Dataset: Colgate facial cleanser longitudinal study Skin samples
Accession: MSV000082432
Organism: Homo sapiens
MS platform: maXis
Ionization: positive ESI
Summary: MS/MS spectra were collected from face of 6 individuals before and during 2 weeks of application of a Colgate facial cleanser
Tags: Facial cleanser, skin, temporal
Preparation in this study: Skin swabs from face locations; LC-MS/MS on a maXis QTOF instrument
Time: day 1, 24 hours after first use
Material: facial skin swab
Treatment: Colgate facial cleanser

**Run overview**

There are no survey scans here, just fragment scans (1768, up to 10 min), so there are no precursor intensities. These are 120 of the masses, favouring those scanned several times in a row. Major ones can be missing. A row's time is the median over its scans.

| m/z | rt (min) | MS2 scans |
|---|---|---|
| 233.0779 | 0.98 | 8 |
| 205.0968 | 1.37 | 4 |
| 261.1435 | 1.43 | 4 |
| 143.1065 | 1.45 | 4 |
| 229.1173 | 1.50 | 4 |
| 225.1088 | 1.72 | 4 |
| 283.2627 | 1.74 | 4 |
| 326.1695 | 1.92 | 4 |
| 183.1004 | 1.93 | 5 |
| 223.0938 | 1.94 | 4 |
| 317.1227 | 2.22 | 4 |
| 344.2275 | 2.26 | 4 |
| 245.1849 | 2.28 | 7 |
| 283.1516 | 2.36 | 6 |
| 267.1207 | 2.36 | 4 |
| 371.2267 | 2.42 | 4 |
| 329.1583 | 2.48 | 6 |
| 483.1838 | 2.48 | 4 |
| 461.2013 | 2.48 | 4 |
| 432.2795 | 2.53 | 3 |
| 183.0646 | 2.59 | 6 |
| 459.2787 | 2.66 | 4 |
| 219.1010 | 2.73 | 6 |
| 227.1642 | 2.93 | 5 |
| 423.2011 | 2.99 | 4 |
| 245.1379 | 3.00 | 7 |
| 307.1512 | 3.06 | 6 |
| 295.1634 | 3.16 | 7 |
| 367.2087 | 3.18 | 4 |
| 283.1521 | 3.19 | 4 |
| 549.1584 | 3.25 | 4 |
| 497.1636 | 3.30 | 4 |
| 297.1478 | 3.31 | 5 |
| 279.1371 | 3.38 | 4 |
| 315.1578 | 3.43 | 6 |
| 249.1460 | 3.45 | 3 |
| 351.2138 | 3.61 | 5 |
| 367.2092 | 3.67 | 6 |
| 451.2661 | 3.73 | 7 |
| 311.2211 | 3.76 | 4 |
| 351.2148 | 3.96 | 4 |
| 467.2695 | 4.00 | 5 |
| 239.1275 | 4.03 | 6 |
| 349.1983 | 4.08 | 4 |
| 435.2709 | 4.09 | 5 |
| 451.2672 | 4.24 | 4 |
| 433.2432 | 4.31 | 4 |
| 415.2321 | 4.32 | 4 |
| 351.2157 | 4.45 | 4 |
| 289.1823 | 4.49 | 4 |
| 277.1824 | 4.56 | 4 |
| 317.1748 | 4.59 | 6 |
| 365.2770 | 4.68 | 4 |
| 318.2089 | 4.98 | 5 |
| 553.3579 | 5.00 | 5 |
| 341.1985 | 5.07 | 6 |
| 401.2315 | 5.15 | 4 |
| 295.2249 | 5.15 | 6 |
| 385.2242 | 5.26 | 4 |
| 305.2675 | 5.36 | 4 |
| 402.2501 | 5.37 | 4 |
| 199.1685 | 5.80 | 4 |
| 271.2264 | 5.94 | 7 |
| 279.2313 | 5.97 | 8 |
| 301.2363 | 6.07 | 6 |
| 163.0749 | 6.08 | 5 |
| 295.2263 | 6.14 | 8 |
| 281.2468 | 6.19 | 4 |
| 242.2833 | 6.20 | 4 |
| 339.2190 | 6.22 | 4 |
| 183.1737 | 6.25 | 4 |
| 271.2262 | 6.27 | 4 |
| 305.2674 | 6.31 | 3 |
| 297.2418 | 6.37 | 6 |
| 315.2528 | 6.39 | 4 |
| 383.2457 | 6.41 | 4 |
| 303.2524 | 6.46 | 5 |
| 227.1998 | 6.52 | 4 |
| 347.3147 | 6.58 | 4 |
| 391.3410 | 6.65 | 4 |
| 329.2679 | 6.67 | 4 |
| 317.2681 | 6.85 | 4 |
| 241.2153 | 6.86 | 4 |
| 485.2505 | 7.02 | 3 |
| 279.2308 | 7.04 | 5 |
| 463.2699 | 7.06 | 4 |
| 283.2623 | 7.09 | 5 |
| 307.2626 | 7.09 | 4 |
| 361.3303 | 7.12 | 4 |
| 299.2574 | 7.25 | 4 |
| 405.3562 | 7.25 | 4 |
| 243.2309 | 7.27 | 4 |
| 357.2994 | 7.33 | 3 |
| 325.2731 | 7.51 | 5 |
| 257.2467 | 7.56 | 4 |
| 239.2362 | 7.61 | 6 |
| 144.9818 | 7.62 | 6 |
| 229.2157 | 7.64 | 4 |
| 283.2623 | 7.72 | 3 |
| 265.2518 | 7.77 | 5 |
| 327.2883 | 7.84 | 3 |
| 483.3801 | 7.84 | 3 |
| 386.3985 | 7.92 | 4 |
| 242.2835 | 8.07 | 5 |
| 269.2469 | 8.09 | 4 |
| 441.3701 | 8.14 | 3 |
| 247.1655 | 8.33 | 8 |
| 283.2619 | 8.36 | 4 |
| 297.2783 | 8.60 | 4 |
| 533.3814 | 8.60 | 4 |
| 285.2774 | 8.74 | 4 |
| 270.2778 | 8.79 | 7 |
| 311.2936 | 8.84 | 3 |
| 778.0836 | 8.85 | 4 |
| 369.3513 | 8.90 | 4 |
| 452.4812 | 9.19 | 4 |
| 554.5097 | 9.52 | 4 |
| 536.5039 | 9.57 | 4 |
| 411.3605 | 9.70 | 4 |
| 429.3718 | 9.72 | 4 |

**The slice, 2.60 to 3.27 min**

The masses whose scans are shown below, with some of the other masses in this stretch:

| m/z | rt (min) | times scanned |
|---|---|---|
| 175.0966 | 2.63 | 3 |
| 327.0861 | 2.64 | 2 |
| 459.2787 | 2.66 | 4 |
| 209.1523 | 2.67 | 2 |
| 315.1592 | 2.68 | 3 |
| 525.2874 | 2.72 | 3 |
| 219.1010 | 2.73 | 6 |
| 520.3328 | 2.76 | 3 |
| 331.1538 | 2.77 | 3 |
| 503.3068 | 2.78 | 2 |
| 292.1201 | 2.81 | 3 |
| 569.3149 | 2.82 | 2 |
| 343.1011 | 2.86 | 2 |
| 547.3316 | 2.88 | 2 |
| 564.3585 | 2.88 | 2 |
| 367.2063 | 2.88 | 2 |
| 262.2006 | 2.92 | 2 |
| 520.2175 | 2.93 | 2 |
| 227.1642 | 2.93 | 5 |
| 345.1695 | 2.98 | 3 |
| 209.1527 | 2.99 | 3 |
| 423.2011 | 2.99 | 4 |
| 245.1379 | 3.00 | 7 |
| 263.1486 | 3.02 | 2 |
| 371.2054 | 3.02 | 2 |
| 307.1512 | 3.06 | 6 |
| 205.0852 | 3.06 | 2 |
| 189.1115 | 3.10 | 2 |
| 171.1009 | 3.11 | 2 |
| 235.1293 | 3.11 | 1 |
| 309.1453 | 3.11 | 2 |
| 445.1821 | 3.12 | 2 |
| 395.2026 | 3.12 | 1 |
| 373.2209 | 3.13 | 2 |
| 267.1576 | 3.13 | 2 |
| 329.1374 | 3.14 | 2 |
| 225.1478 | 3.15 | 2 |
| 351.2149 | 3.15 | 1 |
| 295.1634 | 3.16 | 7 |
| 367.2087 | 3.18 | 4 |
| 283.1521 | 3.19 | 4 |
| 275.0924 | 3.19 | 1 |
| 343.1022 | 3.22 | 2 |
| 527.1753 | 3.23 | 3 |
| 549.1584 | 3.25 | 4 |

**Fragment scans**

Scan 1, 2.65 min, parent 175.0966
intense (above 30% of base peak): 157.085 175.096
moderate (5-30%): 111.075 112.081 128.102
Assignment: Likely formula C8H14O4 ([M+H]+, ion C8H15O4+). (p = 0.91).
Chance of each structure for C8H14O4 [M+H]+: 7-Methoxy-7-oxoheptanoic acid, COC(=O)CCCCCC(=O)O (7%); Glyceryl methylmethacrylate, CC=C(C)C(=O)OCC(O)CO (4%); other (89%)
Annotated peaks: 175.096 = C8H15O4+ precursor; 157.085 = C8H13O3+ loss of H2O

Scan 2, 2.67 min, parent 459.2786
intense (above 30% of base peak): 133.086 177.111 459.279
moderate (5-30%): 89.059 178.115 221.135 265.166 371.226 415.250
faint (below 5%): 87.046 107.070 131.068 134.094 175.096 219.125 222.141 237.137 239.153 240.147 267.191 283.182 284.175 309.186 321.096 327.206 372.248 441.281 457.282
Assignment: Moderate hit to decaethylene glycol, OCCOCCOCCOCCOCCOCCOCCOCCOCCOCCO; C20H42O11 as [M+H]+. The formula is firmer than the structure.
Annotated peaks: 459.279 = C20H43O11+ precursor; 415.250 = C18H39O10+ loss of C2H4O; 371.226 = C16H35O9+ loss of C4H8O2; 265.166 = C12H25O6+ loss of C8H18O5; 177.111 = C8H17O4+; 175.096 = C8H15O4+; 133.086 = C6H13O3+; 107.070 = C4H11O3+; 89.059 = C4H9O2+

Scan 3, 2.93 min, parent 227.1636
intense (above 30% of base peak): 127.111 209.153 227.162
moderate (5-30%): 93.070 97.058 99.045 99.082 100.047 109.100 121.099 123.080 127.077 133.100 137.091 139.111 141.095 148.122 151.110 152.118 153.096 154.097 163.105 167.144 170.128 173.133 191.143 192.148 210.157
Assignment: Ion formula C13H23O3+; adduct and structure open. (p = 1.00).
Annotated peaks: 227.162 = C13H23O3+ precursor; 209.153 = C13H21O2+ loss of H2O; 191.143 = C13H19O+ loss of 2 H2O; 173.133 = C13H17+ loss of 3 H2O; 167.144 = C11H19O+ loss of C2H4O2; 151.110 = C10H15O+ loss of C3H8O2; 139.111 = C9H15O+ loss of C4H8O2; 133.100 = C10H13+; 127.111 = C8H15O+ loss of C5H8O2; 123.080 = C8H11O+ loss of C5H12O2; 109.100 = C8H13+ loss of C5H10O3; 99.045 = C5H7O2+ loss of C8H16O; 93.070 = C7H9+ loss of C6H14O3

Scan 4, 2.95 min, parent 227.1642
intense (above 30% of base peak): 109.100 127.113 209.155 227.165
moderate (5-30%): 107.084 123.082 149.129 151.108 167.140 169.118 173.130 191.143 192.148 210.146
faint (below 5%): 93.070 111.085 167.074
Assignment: Likely formula C13H22O3 ([M+H]+, ion C13H23O3+). (p = 0.94).
Annotated peaks: 227.165 = C13H23O3+ precursor; 209.155 = C13H21O2+ loss of H2O; 191.143 = C13H19O+ loss of 2 H2O; 127.113 = C8H15O+ loss of C5H8O2; 123.082 = C8H11O+ loss of C5H12O2; 109.100 = C8H13+ loss of C5H10O3; 107.084 = C8H11+ loss of C5H12O3; 93.070 = C7H9+ loss of C6H14O3

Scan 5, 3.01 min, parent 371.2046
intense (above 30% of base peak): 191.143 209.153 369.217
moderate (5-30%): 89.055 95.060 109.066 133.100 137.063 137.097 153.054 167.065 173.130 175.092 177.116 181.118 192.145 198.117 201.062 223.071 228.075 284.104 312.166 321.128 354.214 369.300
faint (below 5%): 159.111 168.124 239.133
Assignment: Ion formula C19H31O7+; adduct and structure open. (p = 0.90).
Annotated peaks: 209.153 = C13H21O2+ loss of C6H10O5; 191.143 = C13H19O+ loss of C6H12O6; 153.054 = C8H9O3+; 137.097 = C9H13O+; 133.100 = C10H13+

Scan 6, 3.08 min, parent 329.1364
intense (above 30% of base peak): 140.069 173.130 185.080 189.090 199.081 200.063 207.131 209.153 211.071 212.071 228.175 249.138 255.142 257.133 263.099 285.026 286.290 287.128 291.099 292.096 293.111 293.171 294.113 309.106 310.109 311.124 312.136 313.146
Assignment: Tentative composition C19H21O5+. A better scan would help confirm this. Much of the strong signal is not assigned to this ion.

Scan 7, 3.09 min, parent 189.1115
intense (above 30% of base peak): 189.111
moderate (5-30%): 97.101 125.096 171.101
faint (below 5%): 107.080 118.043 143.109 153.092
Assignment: Putatively Azelaic acid (C9H16O4, [M+H]+): O=C(O)CCCCCCCC(=O)O.
Annotated peaks: 189.111 = C9H17O4+ precursor; 171.101 = C9H15O3+ loss of H2O; 153.092 = C9H13O2+ loss of 2 H2O; 125.096 = C8H13O+ loss of CH2O2 + H2O; 97.101 = C7H13+ loss of C2H4O4

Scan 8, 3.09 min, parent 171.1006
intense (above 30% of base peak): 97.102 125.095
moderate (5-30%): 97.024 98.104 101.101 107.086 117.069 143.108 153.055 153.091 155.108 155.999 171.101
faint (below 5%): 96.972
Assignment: Elutes with scan 7, and the two masses fit one molecule, C9H16O4, as [M+H]+ there and [M+H-H2O]+ here. The ion is then C9H15O3+.
Chance of each structure for C9H14O3 [M+H]+: 3-butyl-3-methyloxolane-2,5-dione, CCCCC1(C)CC(=O)OC1=O (5%); 3,3,4,4-tetramethyloxane-2,6-dione, CC1(C)CC(=O)OC(=O)C1(C)C (5%); 3-methyl-3-propyloxane-2,6-dione, CCCC1(C)CCC(=O)OC1=O (3%); other (87%)
Annotated peaks: 171.101 = C9H15O3+ precursor; 153.091 = C9H13O2+ loss of H2O; 143.108 = C8H15O2+ loss of CO; 125.095 = C8H13O+ loss of CH2O2; 117.069 = C9H9+ loss of 3 H2O; 107.086 = C8H11+ loss of CH2O2 + H2O; 97.102 = C7H13+ loss of C2H2O3

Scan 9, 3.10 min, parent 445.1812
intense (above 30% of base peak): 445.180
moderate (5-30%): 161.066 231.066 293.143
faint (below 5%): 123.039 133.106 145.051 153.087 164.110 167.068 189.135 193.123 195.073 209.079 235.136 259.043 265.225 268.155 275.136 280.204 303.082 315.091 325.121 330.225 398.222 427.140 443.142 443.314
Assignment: Tentative composition C22H30NaO8+. A better scan would help confirm this.

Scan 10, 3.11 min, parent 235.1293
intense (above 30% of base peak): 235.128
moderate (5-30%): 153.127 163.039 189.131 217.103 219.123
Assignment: Tentative composition C12H20NaO3+. A better scan would help confirm this.

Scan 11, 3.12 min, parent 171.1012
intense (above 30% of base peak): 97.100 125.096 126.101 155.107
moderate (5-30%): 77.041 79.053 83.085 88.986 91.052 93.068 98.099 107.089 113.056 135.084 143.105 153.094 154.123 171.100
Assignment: Elutes with scan 7, and together they fit one molecule, C9H16O4, as [M+H]+ there and [M+H-H2O]+ here. That would make the ion C9H15O3+.
Annotated peaks: 171.100 = C9H15O3+ precursor; 125.096 = C8H13O+ loss of CH2O2; 97.100 = C7H13+ loss of C2H2O3; 93.068 = C7H9+ loss of C2H6O3; 83.085 = C6H11+ loss of C3H4O3

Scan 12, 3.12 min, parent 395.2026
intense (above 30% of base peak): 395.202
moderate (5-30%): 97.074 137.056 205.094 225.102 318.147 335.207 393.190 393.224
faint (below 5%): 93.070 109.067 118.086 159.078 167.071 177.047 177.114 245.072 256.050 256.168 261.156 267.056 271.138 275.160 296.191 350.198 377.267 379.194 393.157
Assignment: Ion formula C19H32NaO7+; adduct and structure open. This ion alone may not settle the call.

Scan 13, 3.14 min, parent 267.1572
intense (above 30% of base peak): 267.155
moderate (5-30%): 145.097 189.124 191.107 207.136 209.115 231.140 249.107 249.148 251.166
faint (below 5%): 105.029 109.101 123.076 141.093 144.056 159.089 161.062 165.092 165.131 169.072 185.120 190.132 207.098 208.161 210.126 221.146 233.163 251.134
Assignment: Mass differences fit H2O to 249.148, C2H4O2 to 207.136. Small ions: 109.101 C8H13+. No confident formula. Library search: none.

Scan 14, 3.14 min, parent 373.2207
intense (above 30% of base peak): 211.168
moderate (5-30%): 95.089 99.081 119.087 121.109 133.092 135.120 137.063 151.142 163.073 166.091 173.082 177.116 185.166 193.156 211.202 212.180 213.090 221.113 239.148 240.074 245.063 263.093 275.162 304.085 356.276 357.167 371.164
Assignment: Likely formula C19H32O7 ([M+H]+, ion C19H33O7+). Much of the strong signal is not assigned to this ion.

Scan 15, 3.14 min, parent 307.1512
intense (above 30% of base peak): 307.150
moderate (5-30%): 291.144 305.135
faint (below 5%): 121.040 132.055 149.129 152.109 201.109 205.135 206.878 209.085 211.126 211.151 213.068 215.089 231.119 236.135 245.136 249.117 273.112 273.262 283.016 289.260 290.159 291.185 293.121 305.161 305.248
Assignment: Tentative composition C15H24NaO5+. A better scan would help confirm this.

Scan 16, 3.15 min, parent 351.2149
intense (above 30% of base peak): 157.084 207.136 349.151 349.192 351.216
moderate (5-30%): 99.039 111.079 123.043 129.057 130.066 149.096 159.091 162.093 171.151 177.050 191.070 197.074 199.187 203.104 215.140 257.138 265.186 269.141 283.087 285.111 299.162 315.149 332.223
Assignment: Tentative composition C20H31O5+. A better scan would help confirm this. Much of the strong signal is not assigned to this ion.

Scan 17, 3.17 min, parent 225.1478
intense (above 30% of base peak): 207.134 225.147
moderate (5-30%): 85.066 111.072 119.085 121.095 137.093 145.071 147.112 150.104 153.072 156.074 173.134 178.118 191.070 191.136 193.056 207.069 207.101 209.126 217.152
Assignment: Ion formula C13H21O3+; adduct and structure open. A better scan would help confirm this.

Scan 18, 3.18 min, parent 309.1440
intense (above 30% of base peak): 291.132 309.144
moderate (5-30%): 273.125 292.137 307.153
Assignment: Likely formula C15H20N2O5 ([M+H]+, ion C15H21N2O5+). (p = 0.80).
Annotated peaks: 309.144 = C15H21N2O5+ precursor; 291.132 = C15H19N2O4+ loss of H2O; 273.125 = C15H17N2O3+ loss of 2 H2O

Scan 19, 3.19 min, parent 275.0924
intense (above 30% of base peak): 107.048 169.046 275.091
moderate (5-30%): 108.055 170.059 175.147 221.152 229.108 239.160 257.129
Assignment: Ion formula C15H15O5+; adduct and structure open. A better scan would help confirm this.

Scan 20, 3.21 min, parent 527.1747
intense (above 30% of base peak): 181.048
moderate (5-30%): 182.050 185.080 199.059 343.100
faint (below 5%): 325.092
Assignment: [M+H]+ of C24H30O13; a weak lead is COc1cc(C(=O)OCC2OC(Oc3cc(OC)c(OC)c(OC)c3)C(O)C(O)C2O)cc(OC)c1O or something close to it. (p = 0.53). Class: Tannins.
Chance of each structure for C24H30O13 [M+H]+: COc1cc(C(=O)OCC2OC(Oc3cc(OC)c(OC)c(OC)c3)C(O)C(O)C2O)cc(OC)c1O (12%); COc1cc(OC)c(OC2OC(COC(=O)c3cc(OC)c(O)c(OC)c3)C(O)C(O)C2O)c(OC)c1 (in silico) (4%); other (84%)
Annotated peaks: 343.100 = C15H19O9+ loss of C9H12O4; 325.092 = C15H17O8+; 199.059 = C9H11O5+; 185.080 = C9H13O4+; 181.048 = C9H9O4+

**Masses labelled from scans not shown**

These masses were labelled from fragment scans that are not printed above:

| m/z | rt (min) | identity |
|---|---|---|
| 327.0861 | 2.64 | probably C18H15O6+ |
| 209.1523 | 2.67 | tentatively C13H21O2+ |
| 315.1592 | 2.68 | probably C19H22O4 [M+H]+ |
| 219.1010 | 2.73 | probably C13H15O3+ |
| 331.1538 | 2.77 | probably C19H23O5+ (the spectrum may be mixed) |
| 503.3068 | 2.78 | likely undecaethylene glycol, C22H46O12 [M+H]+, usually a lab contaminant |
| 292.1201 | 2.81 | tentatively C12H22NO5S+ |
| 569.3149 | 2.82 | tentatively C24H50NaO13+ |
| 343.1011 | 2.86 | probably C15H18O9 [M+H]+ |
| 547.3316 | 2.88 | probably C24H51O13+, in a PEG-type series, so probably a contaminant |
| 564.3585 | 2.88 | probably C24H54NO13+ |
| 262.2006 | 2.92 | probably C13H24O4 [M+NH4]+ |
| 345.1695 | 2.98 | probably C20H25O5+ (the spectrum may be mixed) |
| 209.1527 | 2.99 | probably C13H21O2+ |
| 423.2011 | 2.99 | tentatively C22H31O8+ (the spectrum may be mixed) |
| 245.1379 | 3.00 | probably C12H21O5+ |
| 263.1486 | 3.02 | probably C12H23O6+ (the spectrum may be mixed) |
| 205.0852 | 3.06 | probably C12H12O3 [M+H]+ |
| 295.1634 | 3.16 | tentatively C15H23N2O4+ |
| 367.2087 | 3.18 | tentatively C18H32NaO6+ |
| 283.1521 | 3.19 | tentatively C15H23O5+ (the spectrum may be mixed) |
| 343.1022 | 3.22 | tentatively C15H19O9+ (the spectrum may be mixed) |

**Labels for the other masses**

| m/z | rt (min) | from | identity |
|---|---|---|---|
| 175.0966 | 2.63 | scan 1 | probably C8H14O4 [M+H]+ |
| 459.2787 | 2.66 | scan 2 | tentatively decaethylene glycol or an isomer, C20H42O11 [M+H]+, usually a lab contaminant |
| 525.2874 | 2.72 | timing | probably [M+Na]+ of the molecule that gives 503.3068 (likely undecaethylene glycol), usually a lab contaminant |
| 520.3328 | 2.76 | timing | probably [M+NH4]+ of the molecule that gives 503.3068 (likely undecaethylene glycol), usually a lab contaminant |
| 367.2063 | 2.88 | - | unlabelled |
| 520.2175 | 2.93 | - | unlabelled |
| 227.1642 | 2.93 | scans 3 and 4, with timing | probably [M+H-H2O]+ of the molecule that gives 262.2006 (C13H24O4) |
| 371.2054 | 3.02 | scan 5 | C19H31O7+ |
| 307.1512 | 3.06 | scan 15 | tentatively C15H24NaO5+ |
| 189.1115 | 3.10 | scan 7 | putatively Azelaic acid, C9H16O4 [M+H]+ |
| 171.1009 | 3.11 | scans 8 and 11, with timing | probably [M+H-H2O]+ of the molecule that gives 189.1115 (putatively Azelaic acid) |
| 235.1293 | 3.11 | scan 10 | tentatively C12H20NaO3+ |
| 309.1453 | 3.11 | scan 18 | probably C15H20N2O5 [M+H]+ |
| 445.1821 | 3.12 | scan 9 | tentatively C22H30NaO8+ |
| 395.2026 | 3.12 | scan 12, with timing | probably [M+Na]+ of the molecule that gives 373.2209 (C19H32O7) |
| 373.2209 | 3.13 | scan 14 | probably C19H32O7 [M+H]+ (the spectrum may be mixed) |
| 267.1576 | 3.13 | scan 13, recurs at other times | unlabelled (perhaps background, or a peak's tail) |
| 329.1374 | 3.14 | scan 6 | tentatively C19H21O5+ (the spectrum may be mixed) |
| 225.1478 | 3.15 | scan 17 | probably C13H21O3+ |
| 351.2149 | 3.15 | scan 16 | tentatively C20H31O5+ (the spectrum may be mixed) |
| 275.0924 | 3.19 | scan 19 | probably C15H15O5+ |
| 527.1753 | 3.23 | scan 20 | tentatively COc1cc(C(=O)OCC2OC(Oc3cc(OC)c(OC)c(OC)c3)C(O)C(O)C2O)cc(OC)c1O or an isomer, C24H30O13 [M+H]+ |
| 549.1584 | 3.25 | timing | probably [M+Na]+ of the molecule that gives 527.1753 (C24H30O13) |

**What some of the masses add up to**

- At 2.78 min, 3 masses probably come from one molecule, likely undecaethylene glycol (C22H46O12), usually a lab contaminant: 503.3068 [M+H]+, 525.2874 [M+Na]+ and 520.3328 [M+NH4]+.
- At 2.92 min, 2 masses probably come from one molecule, C13H24O4: 262.2006 [M+NH4]+ and 227.1642 [M+H-H2O]+.
- At 3.10 min, 2 masses probably come from one molecule, putatively Azelaic acid (C9H16O4): 189.1115 [M+H]+ and 171.1009 [M+H-H2O]+.
- At 3.13 min, 2 masses probably come from one molecule, C19H32O7: 373.2209 [M+H]+ and 395.2026 [M+Na]+.
- At 3.23 min, 2 masses probably come from one molecule, tentatively COc1cc(C(=O)OCC2OC(Oc3cc(OC)c(OC)c(OC)c3)C(O)C(O)C2O)cc(OC)c1O or an isomer (C24H30O13): 527.1753 [M+H]+ and 549.1584 [M+Na]+.